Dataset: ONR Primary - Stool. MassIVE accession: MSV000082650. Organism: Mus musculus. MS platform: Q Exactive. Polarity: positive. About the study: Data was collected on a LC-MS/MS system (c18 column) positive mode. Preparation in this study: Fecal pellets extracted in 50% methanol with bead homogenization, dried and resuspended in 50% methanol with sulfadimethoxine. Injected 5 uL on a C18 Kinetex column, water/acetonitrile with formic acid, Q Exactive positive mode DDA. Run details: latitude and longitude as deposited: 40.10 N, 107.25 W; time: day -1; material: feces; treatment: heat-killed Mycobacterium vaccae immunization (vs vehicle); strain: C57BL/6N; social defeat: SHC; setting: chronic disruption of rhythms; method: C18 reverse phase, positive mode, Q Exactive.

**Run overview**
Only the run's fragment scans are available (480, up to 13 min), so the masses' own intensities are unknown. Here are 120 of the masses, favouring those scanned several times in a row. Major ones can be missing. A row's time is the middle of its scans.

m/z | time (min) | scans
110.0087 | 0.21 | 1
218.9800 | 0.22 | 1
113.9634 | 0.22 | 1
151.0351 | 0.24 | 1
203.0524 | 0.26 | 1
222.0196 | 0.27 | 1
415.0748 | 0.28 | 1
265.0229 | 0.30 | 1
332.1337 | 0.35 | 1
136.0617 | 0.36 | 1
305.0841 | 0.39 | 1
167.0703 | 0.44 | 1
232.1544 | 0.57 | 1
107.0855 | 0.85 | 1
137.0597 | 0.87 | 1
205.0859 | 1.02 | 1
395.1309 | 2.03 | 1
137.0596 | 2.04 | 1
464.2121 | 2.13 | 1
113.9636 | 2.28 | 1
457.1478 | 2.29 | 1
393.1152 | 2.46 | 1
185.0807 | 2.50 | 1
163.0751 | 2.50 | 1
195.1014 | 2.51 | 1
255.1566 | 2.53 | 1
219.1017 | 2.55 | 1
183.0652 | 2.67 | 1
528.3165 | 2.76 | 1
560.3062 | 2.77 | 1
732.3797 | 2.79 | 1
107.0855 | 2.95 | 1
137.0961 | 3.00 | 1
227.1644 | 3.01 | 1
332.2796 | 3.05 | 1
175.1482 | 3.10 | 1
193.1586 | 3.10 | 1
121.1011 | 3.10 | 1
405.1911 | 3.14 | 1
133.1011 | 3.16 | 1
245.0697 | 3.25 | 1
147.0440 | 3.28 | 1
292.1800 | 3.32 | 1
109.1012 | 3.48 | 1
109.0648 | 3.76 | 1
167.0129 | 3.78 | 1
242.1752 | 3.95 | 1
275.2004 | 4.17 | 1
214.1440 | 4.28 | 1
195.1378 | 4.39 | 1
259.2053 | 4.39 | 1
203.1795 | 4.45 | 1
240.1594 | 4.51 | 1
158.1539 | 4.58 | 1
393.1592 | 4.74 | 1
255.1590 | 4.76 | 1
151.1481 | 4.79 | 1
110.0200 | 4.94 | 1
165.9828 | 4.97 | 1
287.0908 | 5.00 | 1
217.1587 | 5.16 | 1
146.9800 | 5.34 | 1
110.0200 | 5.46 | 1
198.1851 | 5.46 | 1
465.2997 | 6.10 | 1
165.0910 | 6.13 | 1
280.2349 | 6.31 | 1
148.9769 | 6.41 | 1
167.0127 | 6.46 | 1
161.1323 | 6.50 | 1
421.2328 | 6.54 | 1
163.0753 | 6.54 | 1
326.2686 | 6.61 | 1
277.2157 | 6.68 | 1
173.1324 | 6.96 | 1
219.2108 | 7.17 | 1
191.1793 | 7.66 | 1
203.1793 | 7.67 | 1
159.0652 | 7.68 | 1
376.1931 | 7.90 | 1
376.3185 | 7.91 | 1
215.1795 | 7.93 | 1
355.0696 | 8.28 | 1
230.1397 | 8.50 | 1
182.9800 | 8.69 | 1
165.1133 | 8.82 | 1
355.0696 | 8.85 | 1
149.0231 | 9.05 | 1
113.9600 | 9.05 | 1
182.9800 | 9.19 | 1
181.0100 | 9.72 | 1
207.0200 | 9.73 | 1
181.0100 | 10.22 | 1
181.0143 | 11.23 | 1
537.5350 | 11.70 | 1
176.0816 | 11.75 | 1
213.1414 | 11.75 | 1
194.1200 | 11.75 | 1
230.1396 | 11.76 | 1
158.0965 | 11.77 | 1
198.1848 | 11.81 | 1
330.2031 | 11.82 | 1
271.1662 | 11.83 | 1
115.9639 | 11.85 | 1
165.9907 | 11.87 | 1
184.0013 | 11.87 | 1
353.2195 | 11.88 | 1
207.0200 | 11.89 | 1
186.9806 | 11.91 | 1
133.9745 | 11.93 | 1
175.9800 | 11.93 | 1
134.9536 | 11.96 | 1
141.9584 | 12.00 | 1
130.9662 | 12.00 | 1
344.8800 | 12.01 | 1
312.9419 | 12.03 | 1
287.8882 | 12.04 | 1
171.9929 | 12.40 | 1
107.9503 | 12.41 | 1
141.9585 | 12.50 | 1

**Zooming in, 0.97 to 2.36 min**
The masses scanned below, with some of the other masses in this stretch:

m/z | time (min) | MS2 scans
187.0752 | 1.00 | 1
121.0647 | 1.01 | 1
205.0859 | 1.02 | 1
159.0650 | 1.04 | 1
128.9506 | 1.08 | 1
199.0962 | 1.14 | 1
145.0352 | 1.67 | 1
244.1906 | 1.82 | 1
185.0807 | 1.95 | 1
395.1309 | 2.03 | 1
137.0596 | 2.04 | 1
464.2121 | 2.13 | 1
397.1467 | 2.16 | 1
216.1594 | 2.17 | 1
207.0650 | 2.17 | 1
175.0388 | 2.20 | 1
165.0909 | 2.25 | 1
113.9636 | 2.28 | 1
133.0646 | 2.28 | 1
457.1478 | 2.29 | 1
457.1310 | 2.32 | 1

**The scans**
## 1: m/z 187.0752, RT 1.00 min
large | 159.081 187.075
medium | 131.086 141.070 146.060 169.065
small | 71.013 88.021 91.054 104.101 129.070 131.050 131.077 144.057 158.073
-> The ion is C12H11O2+. Confidence 1.00.
Peaks:
  m/z 187.075 C12H11O2+ (precursor)
  m/z 169.065 C12H9O+
  m/z 159.081 C11H11O+
  m/z 158.073 C11H10O+•
  m/z 144.057 C10H8O+•
  m/z 141.070 C11H9+
  m/z 131.086 C10H11+
  m/z 131.050 C9H7O+
  m/z 129.070 C10H9+
  m/z 91.054 C7H7+
  m/z 71.013 C3H3O2+

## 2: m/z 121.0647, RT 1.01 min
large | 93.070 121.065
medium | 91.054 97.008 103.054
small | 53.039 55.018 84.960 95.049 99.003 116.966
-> The ion is C8H9O+. Confidence 1.00.
Peaks:
  m/z 121.065 C8H9O+ (precursor)
  m/z 103.054 C8H7+
  m/z 95.049 C6H7O+
  m/z 93.070 C7H9+
  m/z 91.054 C7H7+
  m/z 53.039 C4H5+

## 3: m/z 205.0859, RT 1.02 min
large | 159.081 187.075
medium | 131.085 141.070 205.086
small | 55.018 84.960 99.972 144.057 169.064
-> Ion C12H13O3+, likely [M+H]+ of C12H12O3; structure open. Confidence 0.86.
Peaks:
  m/z 205.086 C12H13O3+ (precursor)
  m/z 187.075 C12H11O2+
  m/z 169.064 C12H9O+
  m/z 159.081 C11H11O+
  m/z 141.070 C11H9+
  m/z 131.085 C10H11+
  m/z 55.018 C3H3O+
Possible structures for C12H12O3 [M+H]+ (probability):
  0.07 3-butylidene-7-hydroxyphthalide, CCCC=C1OC(=O)c2c(O)cccc21
  0.05 3-butylidene-4-hydroxy-2-benzofuran-1-one, CCCC=C1OC(=O)c2cccc(O)c21
  0.88 none of these

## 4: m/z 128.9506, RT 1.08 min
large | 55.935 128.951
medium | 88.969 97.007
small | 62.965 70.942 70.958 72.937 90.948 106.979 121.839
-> Reads as inorganic or metal-containing ion. Confidence 0.80.

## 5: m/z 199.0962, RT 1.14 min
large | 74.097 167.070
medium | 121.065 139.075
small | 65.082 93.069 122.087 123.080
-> The ion is C10H15O4+. Confidence 0.99.
Peaks:
  m/z 167.070 C9H11O3+
  m/z 139.075 C8H11O2+
  m/z 123.080 C8H11O+
  m/z 121.065 C8H9O+
  m/z 93.069 C7H9+
Possible structures for C10H14O4 [M+H]+ (probability):
  0.09 2-methoxycarbonyl-1-methylcyclohex-2-ene-1-carboxylic acid, COC(=O)C1=CCCCC1(C)C(=O)O
  0.06 COC(=O)C=C1C(=O)OC(C)(C)C1C
  0.04 4-methoxy-2-oxobicyclo[2.2.2]octane-1-carboxylic acid, COC12CCC(C(=O)O)(CC1)C(=O)C2
  0.81 none of these

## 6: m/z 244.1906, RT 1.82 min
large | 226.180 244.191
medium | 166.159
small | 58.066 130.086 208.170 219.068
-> The ion is C13H26NO3+. Confidence 0.97.
Peaks:
  m/z 244.191 C13H26NO3+ (precursor)
  m/z 226.180 C13H24NO2+
  m/z 208.170 C13H22NO+
  m/z 166.159 C11H20N+
  m/z 130.086 C6H12NO2+
  m/z 58.066 C3H8N+

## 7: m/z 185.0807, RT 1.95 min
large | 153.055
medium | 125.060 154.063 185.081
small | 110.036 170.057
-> [M+H]+, C9H12O4, COc1cc(O)cc(OC)c1OC, 3,4,5-Trimethoxyphenol [level 2]. Belongs to Phenols.
Peaks:
  m/z 185.081 C9H13O4+ (precursor)
  m/z 154.063 C8H10O3+•
  m/z 153.055 C8H9O3+
  m/z 125.060 C7H9O2+

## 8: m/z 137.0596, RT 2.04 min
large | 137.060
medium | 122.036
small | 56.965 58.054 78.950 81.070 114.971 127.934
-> The ion is C8H9O2+. Confidence 0.97.
Peaks:
  m/z 137.060 C8H9O2+ (precursor)
  m/z 122.036 C7H6O2+•
  m/z 81.070 C6H9+

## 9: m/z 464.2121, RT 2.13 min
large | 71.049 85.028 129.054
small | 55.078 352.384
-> Ion C20H34NO11+, likely [M+NH4]+ of C20H30O11; structure open. Confidence 0.82.
Peaks:
  m/z 129.054 C6H9O3+
  m/z 85.028 C4H5O2+
  m/z 71.049 C4H7O+

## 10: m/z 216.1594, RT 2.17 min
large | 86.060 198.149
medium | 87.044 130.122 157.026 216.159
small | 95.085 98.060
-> Ion C11H22NO3+, likely [M+H]+ of C11H21NO3; structure open. Confidence 0.92. Likely class: Carboxylic acids and derivatives.
Peaks:
  m/z 216.159 C11H22NO3+ (precursor)
  m/z 198.149 C11H20NO2+
  m/z 130.122 C7H16NO+
  m/z 87.044 C4H7O2+
  m/z 86.060 C4H8NO+

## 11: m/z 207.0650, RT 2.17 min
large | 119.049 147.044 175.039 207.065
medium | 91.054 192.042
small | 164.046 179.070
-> Putatively Sinapic acid (C11H12O5, [M+H-H2O]+): COc1cc(C=CC(=O)O)cc(OC)c1O.
Peaks:
  m/z 207.065 C11H11O4+ (precursor)
  m/z 192.042 C10H8O4+•
  m/z 179.070 C10H11O3+
  m/z 175.039 C10H7O3+
  m/z 147.044 C9H7O2+ coumaroyl acylium
  m/z 119.049 C8H7O+
  m/z 91.054 C7H7+ benzyl/tropylium

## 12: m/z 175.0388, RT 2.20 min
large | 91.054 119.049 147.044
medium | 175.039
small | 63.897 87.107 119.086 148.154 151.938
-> The ion is C10H7O3+. May be an in-source fragment. Confidence 1.00.
Peaks:
  m/z 175.039 C10H7O3+ (precursor)
  m/z 147.044 C9H7O2+
  m/z 119.049 C8H7O+
  m/z 91.054 C7H7+

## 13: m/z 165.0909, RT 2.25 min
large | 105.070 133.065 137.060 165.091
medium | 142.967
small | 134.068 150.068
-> The ion is C10H13O2+. Confidence 1.00. Likely class: Phenols.
Peaks:
  m/z 165.091 C10H13O2+ (precursor)
  m/z 137.060 C8H9O2+
  m/z 133.065 C9H9O+
  m/z 105.070 C8H9+

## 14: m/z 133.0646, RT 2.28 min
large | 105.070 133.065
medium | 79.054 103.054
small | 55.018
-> The ion is C9H9O+. May be an in-source fragment. Confidence 1.00.
Peaks:
  m/z 133.065 C9H9O+ (precursor)
  m/z 105.070 C8H9+
  m/z 103.054 C8H7+
  m/z 79.054 C6H7+
  m/z 55.018 C3H3O+

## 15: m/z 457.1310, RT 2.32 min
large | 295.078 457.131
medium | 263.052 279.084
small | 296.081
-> Ion C18H26NaO12+, likely [M+Na]+ of C18H26O12; structure open. Confidence 0.99. Likely class: Prenol lipids.
Peaks:
  m/z 457.131 C18H26NaO12+ (precursor)
  m/z 295.078 C12H16NaO7+
  m/z 279.084 C12H16NaO6+
  m/z 263.052 C11H12NaO6+
Possible structures for C18H26O12 [M+Na]+ (probability):
  0.40 COC(=O)CC1C(C(=O)OC)=COC(OC2OC(CO)C(O)C(O)C2O)C1=CCO
  0.60 none of these

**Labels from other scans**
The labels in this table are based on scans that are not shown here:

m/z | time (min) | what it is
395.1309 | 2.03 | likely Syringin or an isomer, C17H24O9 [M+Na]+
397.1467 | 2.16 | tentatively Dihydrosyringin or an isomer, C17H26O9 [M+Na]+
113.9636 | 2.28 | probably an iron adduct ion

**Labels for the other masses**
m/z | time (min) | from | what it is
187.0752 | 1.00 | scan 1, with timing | probably [M+H-H2O]+ of the molecule that gives 205.0859 (C12H12O3)
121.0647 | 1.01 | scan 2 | C8H9O+
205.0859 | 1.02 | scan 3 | probably C12H12O3 [M+H]+
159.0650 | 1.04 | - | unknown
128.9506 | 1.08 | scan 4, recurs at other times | probably an inorganic or metal-containing ion (perhaps background, or a peak's tail)
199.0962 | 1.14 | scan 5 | C10H15O4+
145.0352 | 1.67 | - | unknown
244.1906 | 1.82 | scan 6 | C13H26NO3+
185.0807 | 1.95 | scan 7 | putatively 3,4,5-Trimethoxyphenol, C9H12O4 [M+H]+
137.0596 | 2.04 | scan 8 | C8H9O2+
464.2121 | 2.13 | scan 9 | probably C20H30O11 [M+NH4]+
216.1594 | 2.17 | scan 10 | probably C11H21NO3 [M+H]+
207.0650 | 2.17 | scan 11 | putatively Sinapic acid, C11H12O5 [M+H-H2O]+
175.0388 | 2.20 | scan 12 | C10H7O3+
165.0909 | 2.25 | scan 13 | C10H13O2+
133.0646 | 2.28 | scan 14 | C9H9O+
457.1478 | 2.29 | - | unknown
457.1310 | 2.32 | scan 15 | probably C18H26O12 [M+Na]+

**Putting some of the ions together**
- At 1.02 min, 2 masses probably come from one molecule, C12H12O3: 205.0859 [M+H]+ and 187.0752 [M+H-H2O]+.